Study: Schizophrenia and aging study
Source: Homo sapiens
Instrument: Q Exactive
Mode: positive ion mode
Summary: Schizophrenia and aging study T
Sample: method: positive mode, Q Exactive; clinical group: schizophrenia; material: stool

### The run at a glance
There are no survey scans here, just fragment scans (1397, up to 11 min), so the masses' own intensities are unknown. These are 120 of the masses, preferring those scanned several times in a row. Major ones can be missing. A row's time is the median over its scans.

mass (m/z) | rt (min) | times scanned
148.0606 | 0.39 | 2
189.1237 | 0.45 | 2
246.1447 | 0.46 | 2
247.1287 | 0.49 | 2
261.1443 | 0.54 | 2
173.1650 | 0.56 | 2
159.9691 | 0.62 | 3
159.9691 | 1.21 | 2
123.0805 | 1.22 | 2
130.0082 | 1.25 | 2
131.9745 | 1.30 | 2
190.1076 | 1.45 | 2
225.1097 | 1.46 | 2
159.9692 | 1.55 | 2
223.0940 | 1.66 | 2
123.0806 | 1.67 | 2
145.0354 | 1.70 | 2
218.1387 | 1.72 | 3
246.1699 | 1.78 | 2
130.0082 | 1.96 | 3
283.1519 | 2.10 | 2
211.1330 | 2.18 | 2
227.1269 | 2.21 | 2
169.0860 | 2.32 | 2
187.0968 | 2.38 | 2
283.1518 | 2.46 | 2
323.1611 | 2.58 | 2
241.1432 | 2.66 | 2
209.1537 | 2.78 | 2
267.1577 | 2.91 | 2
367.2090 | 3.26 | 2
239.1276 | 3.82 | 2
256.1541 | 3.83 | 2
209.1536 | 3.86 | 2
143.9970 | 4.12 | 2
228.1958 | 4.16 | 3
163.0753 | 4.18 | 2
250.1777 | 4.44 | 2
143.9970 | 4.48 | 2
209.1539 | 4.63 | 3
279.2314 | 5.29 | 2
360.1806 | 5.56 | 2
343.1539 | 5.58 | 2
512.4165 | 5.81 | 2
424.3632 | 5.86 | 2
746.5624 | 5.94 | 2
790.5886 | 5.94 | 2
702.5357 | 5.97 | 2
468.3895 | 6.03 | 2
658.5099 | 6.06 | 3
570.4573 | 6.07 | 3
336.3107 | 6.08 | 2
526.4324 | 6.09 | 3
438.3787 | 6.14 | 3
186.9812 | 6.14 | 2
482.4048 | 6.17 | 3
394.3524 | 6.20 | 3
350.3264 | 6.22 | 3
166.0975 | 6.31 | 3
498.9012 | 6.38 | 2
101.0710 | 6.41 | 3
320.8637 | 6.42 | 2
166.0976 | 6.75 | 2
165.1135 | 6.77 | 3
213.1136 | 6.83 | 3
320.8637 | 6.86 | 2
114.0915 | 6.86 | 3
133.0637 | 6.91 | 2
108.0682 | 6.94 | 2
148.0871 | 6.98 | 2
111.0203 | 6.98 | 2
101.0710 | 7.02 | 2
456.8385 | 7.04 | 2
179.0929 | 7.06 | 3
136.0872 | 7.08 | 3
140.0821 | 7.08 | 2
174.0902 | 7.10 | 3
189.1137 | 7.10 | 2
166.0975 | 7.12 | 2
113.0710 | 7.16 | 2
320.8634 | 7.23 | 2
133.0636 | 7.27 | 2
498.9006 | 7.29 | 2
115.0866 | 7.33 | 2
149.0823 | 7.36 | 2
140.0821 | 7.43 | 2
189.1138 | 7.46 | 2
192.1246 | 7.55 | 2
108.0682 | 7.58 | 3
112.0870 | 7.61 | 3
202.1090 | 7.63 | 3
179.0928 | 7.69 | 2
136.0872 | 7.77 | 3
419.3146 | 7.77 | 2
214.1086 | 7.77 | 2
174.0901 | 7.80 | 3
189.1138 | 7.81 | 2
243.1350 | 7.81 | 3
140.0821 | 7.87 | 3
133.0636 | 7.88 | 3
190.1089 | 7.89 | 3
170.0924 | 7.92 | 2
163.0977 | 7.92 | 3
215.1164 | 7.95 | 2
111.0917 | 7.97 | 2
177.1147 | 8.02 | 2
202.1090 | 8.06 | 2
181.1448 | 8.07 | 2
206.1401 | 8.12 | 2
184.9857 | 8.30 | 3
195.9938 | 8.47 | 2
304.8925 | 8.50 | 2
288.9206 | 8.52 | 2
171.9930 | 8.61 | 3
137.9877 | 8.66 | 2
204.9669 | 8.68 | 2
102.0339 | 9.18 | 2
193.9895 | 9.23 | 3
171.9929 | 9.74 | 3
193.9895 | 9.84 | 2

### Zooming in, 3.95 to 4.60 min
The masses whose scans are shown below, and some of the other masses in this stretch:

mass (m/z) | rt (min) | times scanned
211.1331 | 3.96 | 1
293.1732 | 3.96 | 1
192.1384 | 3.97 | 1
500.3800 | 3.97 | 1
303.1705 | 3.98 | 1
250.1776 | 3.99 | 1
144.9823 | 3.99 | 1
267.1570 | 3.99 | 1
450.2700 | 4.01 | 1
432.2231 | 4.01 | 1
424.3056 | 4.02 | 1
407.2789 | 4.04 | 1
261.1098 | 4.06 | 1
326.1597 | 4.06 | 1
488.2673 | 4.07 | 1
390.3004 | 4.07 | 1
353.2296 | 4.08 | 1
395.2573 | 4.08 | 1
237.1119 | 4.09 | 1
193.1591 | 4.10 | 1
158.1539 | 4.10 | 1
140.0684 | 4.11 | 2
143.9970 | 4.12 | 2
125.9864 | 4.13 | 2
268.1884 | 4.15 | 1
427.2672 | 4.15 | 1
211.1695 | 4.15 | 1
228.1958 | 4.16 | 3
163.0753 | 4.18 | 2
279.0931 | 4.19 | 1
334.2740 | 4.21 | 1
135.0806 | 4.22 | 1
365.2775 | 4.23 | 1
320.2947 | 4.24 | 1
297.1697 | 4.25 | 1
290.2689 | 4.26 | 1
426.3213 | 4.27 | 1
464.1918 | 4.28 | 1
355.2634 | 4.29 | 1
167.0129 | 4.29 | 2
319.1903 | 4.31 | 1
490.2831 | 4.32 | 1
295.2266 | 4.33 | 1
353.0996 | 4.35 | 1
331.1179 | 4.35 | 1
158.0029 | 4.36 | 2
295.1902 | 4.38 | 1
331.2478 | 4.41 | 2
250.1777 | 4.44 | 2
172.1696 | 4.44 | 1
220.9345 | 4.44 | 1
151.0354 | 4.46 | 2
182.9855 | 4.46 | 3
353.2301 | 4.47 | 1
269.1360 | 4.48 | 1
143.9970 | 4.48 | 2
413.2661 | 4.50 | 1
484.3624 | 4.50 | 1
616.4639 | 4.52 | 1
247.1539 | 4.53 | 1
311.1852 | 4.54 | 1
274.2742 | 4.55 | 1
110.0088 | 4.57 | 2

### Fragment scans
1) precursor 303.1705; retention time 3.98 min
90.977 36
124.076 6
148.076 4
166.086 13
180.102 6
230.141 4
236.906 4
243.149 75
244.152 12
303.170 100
C17H23N2O3+; most likely C17H22N2O3 as [M+H]+. No structure assigned.
Peak assignments: 124.076: C7H10NO+; 148.076: C9H10NO+; 166.086: C9H12NO2+; 180.102: C10H14NO2+; 243.149: C15H19N2O+ loss of C2H4O2; 303.170: C17H23N2O3+ precursor
Chance of each structure for C17H22N2O3 [M+H]+: CCC1=C(C)C(=O)NC1=Cc1[nH]c(C)c(CCC(=O)O)c1C 0.29; something else 0.71

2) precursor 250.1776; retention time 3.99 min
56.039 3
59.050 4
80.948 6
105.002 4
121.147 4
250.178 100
Composition C13H25NNaO2+; not identified further. This ion alone may not settle the call.

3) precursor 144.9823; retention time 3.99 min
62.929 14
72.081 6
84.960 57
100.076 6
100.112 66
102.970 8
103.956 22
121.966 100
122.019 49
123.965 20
Likely inorganic or metal-containing ion.

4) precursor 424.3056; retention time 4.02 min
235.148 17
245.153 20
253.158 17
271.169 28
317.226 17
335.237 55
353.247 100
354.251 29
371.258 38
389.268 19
[M+NH4]+ of C24H38O5; best candidate, uncertain: 7-Ketodeoxycholic acid, CC(CCC(=O)O)C1CCC2C3C(=O)CC4CC(O)CCC4(C)C3CC(O)C12C. Class: Steroids and steroid derivatives.
Peak assignments: 335.237: C24H31O+; 353.247: C24H33O2+; 371.258: C24H35O3+ loss of 2 H2O + NH3; 389.268: C24H37O4+ loss of H2O + NH3
Chance of each structure for C24H38O5 [M+NH4]+: 7-Ketodeoxycholic acid, CC(CCC(=O)O)C1CCC2C3C(=O)CC4CC(O)CCC4(C)C3CC(O)C12C 0.67; something else 0.33

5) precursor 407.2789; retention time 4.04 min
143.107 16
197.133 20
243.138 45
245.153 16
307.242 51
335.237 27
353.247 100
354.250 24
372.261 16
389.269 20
Appears at about the same time as scan 4, and together they fit one molecule, C24H38O5, as [M+NH4]+ there and [M+H]+ here. Without that clue: C24H38O5, [M+H]+: 3-alpha-7-beta-12-keto or an isomer (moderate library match). CC(CCC(=O)O)C1CCC2C3C(O)CC4CC(O)CCC4(C)C3CC(=O)C12C. Compound class: Lipids and lipid-like molecules > Steroids and steroid derivatives.
Peak assignments: 197.133: C15H17+; 245.153: C16H21O2+; 307.242: C23H31+; 335.237: C24H31O+; 353.247: C24H33O2+ loss of 3 H2O; 389.269: C24H37O4+ loss of H2O

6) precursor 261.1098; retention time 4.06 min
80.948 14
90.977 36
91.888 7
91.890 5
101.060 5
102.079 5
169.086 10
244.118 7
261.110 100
Likely inorganic or metal-containing ion.

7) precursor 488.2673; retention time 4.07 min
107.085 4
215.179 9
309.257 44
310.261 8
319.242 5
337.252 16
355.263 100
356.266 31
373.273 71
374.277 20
C24H42NO7S+; most likely C24H38O7S as [M+NH4]+. No structure assigned.

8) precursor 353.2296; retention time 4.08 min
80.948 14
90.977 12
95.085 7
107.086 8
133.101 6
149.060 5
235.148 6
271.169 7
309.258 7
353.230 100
Best ion formula, uncertain: C18H34NaO5+. A better scan would help confirm this.
Peak assignments: 95.085: C7H11+; 107.086: C8H11+; 133.101: C10H13+; 149.060: C9H9O2+; 353.230: C18H34NaO5+ precursor

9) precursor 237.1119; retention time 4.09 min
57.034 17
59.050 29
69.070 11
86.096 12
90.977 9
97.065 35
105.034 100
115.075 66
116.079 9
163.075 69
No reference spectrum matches. No confident formula. Fragments with one fitting formula: 115.075 C6H11O2+, 97.065 C6H9O+, 86.096 C5H12N+, 69.070 C5H9+, 59.050 C3H7O+, 57.034 C3H5O+.

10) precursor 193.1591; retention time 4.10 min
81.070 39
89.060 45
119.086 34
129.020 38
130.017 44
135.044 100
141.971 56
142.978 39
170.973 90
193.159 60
Best ion formula, uncertain: C13H21O+. Possibly formed in the source. Much of the strong signal is not assigned to this ion.

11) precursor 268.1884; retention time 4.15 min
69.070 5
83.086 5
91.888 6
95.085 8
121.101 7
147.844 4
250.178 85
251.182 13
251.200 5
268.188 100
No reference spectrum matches. No confident formula. Precursor loses H2O to 250.178. Fragments with one fitting formula: 83.086 C6H11+, 69.070 C5H9+.

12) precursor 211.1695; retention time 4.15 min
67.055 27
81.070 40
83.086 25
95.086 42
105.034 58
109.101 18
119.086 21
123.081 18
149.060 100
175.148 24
C13H23O2+; most likely C13H22O2 as [M+H]+. No structure assigned.
Peak assignments: 67.055: C5H7+; 81.070: C6H9+; 83.086: C6H11+; 95.086: C7H11+; 109.101: C8H13+; 123.081: C8H11O+ loss of C5H12O; 175.148: C13H19+ loss of 2 H2O

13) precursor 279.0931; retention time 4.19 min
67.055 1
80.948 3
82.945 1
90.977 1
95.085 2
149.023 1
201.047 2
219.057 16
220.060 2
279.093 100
Best ion formula, uncertain: C18H16OP+.

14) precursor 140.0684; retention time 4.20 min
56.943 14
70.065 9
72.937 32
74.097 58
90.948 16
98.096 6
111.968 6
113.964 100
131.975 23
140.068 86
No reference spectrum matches. No confident formula. Fragments with one fitting formula: 70.065 C4H8N+.

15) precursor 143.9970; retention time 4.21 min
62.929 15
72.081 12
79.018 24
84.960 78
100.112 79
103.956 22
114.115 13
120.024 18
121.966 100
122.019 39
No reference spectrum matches. No confident formula. Fragments with one fitting formula: 79.018 C5H3O+.

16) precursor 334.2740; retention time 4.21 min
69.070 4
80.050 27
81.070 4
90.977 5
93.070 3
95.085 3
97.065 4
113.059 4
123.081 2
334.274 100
Tentatively 16-pyridin-1-ium-1-ylhexadecanoic acid, O=C(O)CCCCCCCCCCCCCCC[n+]1ccccc1 or a related isomer (C21H36NO2, [M]+).
Peak assignments: 69.070: C5H9+; 80.050: C5H6N+; 81.070: C6H9+; 93.070: C7H9+; 95.085: C7H11+; 97.065: C6H9O+; 113.059: C6H9O2+; 123.081: C8H11O+; 334.274: C21H36NO2+ precursor

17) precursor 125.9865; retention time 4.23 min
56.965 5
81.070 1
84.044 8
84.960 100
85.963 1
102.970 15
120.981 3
Probably not a sample metabolite as such: calcium adduct ion, CaC3H4NO2+.

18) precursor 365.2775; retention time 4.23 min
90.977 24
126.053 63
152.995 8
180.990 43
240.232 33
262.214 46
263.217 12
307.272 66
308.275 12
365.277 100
Likely Lauramidopropyl betaine, CCCCCCCCCCCC(=O)NCCC[N+](C)(C)CC(=O)[O-] or a close isomer (C19H38N2O3, [M+Na]+).
Peak assignments: 126.053: C4H9NNaO2+; 240.232: C15H30NO+; 262.214: C15H29NNaO+; 307.272: C17H36N2NaO+ loss of C2H2O2; 365.277: C19H38N2NaO3+ precursor

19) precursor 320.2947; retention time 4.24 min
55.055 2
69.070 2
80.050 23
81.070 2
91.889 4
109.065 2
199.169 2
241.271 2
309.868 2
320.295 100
Best ion formula, uncertain: C21H38NO+.
Peak assignments: 55.055: C4H7+; 69.070: C5H9+; 80.050: C5H6N+; 81.070: C6H9+; 109.065: C7H9O+; 320.295: C21H38NO+ precursor

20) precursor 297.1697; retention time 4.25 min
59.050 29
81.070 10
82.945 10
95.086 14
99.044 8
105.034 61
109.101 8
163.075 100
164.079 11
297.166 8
C16H25O5+; most likely C16H24O5 as [M+H]+. No structure assigned. Class: Benzene and substituted derivatives.
Peak assignments: 59.050: C3H7O+; 81.070: C6H9+; 95.086: C7H11+; 99.044: C5H7O2+; 105.034: C7H5O+; 109.101: C8H13+; 163.075: C10H11O2+

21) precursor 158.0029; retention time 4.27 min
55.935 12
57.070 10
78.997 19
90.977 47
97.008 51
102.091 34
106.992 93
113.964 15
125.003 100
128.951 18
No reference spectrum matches. No confident formula.

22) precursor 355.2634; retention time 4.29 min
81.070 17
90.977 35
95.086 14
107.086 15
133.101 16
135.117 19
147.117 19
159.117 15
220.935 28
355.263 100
C24H35O2+; most likely C24H38O4 as [M+H-2H2O]+. No structure assigned. Class: Steroids and steroid derivatives.
Peak assignments: 81.070: C6H9+; 95.086: C7H11+; 107.086: C8H11+; 133.101: C10H13+; 135.117: C10H15+; 147.117: C11H15+; 159.117: C12H15+; 355.263: C24H35O2+ precursor
Chance of each structure for C24H38O4 [M+H-2H2O]+: 3beta,12alpha-Dihydroxychol-5-en-24-oic Acid, CC(CCC(=O)O)C1CCC2C3CC=C4CC(O)CCC4(C)C3CC(O)C12C 0.07; CC(CCC(=O)O)C1CCC2C3C(O)CC4CCC=CC4(C)C3CC(O)C12C 0.06; something else 0.87

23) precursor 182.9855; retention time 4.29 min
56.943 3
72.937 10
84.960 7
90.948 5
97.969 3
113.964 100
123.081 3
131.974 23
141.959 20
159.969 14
Likely inorganic or metal-containing ion.

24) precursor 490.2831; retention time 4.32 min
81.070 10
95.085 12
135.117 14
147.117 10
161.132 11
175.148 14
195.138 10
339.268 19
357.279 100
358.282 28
Composition C24H44NO7S+; not identified further.

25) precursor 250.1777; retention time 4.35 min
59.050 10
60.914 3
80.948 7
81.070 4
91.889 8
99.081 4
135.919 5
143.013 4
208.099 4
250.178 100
Composition C13H25NNaO2+; not identified further. This ion alone may not settle the call.

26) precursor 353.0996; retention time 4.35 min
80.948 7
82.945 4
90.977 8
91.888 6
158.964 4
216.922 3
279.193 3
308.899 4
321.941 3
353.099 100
Composition C18H18NaO6+; not identified further. This ion alone may not settle the call.

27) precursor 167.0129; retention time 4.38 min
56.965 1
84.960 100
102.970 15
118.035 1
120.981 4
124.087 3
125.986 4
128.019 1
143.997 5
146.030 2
Likely inorganic or metal-containing ion.

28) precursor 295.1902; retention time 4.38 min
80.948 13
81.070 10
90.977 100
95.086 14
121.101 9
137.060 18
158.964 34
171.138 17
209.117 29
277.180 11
Best ion formula, uncertain: C17H27O4+. Much of the strong signal is not assigned to this ion.

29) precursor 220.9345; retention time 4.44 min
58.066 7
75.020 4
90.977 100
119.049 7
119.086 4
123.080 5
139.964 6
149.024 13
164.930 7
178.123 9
Likely inorganic or metal-containing ion.

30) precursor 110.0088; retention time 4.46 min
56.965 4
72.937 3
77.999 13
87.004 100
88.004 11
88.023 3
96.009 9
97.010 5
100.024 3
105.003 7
Probably not a sample metabolite as such: magnesium adduct ion, MgC3H4NO2+.

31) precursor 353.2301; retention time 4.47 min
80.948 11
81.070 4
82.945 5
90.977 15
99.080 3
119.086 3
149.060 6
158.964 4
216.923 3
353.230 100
Best ion formula, uncertain: C18H34NaO5+. A better scan would help confirm this.

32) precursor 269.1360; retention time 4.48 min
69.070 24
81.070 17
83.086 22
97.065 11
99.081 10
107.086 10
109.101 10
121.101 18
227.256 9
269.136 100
Best ion formula, uncertain: C12H22NaO5+. This spectrum alone may not be enough to confirm it.
Peak assignments: 69.070: C5H9+; 81.070: C6H9+; 83.086: C6H11+; 97.065: C6H9O+; 99.081: C6H11O+; 107.086: C8H11+; 109.101: C8H13+; 121.101: C9H13+; 269.136: C12H22NaO5+ precursor

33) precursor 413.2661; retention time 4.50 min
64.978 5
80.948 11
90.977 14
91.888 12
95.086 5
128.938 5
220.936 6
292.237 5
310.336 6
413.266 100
Best ion formula, uncertain: C24H38NaO4+. A better scan would help confirm this.

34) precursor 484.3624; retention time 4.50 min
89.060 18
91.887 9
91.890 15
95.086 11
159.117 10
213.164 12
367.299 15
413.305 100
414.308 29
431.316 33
Tentatively CC(CCCC(CO)C(=O)O)C1CCC2C3C(O)CC4CC(O)CCC4(C)C3CC(O)C12C or a related isomer (C27H46O6, [M+NH4]+). Class: Steroids and steroid derivatives.
Peak assignments: 95.086: C7H11+; 159.117: C12H15+; 213.164: C16H21+; 367.299: C26H39O+; 413.305: C27H41O3+; 431.316: C27H43O4+ loss of 2 H2O + NH3

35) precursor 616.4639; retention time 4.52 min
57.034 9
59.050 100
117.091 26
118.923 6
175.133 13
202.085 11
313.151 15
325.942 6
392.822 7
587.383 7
[M+NH4]+ of C30H62O11; best candidate, uncertain: PPG (10), CC(O)COC(C)COC(C)COC(C)COC(C)COC(C)COC(C)COC(C)COC(C)COC(C)CO. Class: Organooxygen compounds.
Peak assignments: 57.034: C3H5O+; 59.050: C3H7O+; 117.091: C6H13O2+; 175.133: C9H19O3+
Chance of each structure for C30H62O11 [M+NH4]+: PPG (10), CC(O)COC(C)COC(C)COC(C)COC(C)COC(C)COC(C)COC(C)COC(C)COC(C)CO 0.63; CC(O)COC(C)COC(C)COC(C)COC(C)COCC(C)OCC(C)OCC(C)OCC(C)OCC(C)O 0.09; something else 0.28

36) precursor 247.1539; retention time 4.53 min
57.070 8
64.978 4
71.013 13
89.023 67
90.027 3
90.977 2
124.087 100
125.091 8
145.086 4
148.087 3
Composition C12H23O5+; not identified further.

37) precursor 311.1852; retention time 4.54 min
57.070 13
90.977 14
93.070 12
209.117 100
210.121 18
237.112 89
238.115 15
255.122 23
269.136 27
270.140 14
Best ion formula, uncertain: C17H27O5+.
Peak assignments: 57.070: C4H9+; 93.070: C7H9+; 209.117: C12H17O3+; 237.112: C13H17O4+ loss of C4H10O; 255.122: C13H19O5+ loss of C4H8

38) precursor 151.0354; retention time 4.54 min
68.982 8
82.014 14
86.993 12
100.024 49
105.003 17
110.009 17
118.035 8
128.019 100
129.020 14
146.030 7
Probably not a sample metabolite as such: magnesium adduct ion, MgC5H7N2O2+.

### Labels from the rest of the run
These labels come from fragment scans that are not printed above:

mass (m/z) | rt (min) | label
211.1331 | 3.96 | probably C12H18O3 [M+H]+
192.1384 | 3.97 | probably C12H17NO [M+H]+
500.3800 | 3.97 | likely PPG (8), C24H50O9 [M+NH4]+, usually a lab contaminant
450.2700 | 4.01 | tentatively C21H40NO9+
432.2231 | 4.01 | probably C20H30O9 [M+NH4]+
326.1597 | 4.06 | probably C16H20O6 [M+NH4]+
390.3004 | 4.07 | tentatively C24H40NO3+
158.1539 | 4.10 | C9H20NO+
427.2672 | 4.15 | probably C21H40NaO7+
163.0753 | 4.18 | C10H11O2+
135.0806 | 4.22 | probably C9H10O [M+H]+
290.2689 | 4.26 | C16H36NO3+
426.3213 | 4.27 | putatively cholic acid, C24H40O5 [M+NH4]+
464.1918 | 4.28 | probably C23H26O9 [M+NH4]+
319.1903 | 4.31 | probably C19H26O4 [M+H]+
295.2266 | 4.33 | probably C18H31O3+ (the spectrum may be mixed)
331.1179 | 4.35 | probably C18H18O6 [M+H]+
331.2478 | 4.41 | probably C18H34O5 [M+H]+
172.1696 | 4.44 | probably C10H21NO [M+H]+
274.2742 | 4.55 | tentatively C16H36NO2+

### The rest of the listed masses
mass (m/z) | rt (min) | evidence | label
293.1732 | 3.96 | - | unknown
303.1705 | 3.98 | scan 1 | probably C17H22N2O3 [M+H]+
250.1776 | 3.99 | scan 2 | probably C13H25NNaO2+
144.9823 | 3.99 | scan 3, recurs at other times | probably an inorganic or metal-containing ion (perhaps background, or a peak's tail)
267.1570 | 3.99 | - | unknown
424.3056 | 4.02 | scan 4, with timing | tentatively 7-Ketodeoxycholic acid, C24H38O5 [M+NH4]+, though it may just be [M+NH4]+ of the molecule that gives 407.2789 (tentatively 3-alpha-7-beta-12-keto or an isomer)
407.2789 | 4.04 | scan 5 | tentatively 3-alpha-7-beta-12-keto or an isomer, C24H38O5 [M+H]+
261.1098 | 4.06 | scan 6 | probably an inorganic or metal-containing ion
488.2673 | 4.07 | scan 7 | probably C24H38O7S [M+NH4]+
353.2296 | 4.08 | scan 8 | tentatively C18H34NaO5+
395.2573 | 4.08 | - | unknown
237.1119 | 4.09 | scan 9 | unknown
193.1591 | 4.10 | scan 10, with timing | probably [M+H-H2O]+ of the molecule that gives 211.1695 (C13H22O2)
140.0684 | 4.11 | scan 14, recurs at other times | unknown (perhaps background, or a peak's tail)
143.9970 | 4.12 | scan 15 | unknown
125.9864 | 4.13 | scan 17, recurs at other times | probably a calcium adduct ion (perhaps background, or a peak's tail)
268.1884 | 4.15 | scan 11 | unknown
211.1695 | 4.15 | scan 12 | probably C13H22O2 [M+H]+
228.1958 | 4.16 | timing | probably [M+NH4]+ of the molecule that gives 211.1695 (C13H22O2)
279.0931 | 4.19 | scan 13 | tentatively C18H16OP+
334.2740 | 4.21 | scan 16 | tentatively 16-pyridin-1-ium-1-ylhexadecanoic acid or an isomer, C21H36NO2 [M]+
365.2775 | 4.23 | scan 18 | likely Lauramidopropyl betaine or an isomer, C19H38N2O3 [M+Na]+, usually a lab contaminant
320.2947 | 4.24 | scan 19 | tentatively C21H38NO+
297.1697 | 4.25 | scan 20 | probably C16H24O5 [M+H]+
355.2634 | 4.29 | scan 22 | probably C24H38O4 [M+H-2H2O]+
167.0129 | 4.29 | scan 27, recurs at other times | probably an inorganic or metal-containing ion (perhaps background, or a peak's tail)
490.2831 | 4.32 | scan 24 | probably C24H44NO7S+
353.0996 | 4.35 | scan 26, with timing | probably [M+Na]+ of the molecule that gives 331.1179 (C18H18O6)
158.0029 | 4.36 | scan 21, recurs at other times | unknown (perhaps background, or a peak's tail)
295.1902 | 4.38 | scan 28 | tentatively C17H27O4+ (the spectrum may be mixed)
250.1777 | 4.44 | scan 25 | probably C13H25NNaO2+
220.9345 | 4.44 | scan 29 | probably an inorganic or metal-containing ion
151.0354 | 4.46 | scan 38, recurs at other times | probably a magnesium adduct ion (perhaps background, or a peak's tail)
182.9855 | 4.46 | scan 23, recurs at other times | probably an inorganic or metal-containing ion (perhaps background, or a peak's tail)
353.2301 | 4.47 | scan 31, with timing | probably [M+Na]+ of the molecule that gives 331.2478 (C18H34O5)
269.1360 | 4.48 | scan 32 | tentatively C12H22NaO5+
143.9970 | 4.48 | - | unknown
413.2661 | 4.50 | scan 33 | tentatively C24H38NaO4+
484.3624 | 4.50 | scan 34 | tentatively CC(CCCC(CO)C(=O)O)C1CCC2C3C(O)CC4CC(O)CCC4(C)C3CC(O)C12C or an isomer, C27H46O6 [M+NH4]+
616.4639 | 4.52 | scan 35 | tentatively PPG (10), C30H62O11 [M+NH4]+, usually a lab contaminant
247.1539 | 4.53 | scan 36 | probably C12H23O5+
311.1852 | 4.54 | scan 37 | tentatively C17H27O5+
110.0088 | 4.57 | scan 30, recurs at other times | probably a magnesium adduct ion (perhaps background, or a peak's tail)

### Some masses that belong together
- At 4.15 min, 3 masses probably come from one molecule, C13H22O2: 211.1695 [M+H]+, 228.1958 [M+NH4]+ and 193.1591 [M+H-H2O]+.
- At 4.35 min, 2 masses probably come from one molecule, C18H18O6: 331.1179 [M+H]+ and 353.0996 [M+Na]+.
- At 4.41 min, 2 masses probably come from one molecule, C18H34O5: 331.2478 [M+H]+ and 353.2301 [M+Na]+.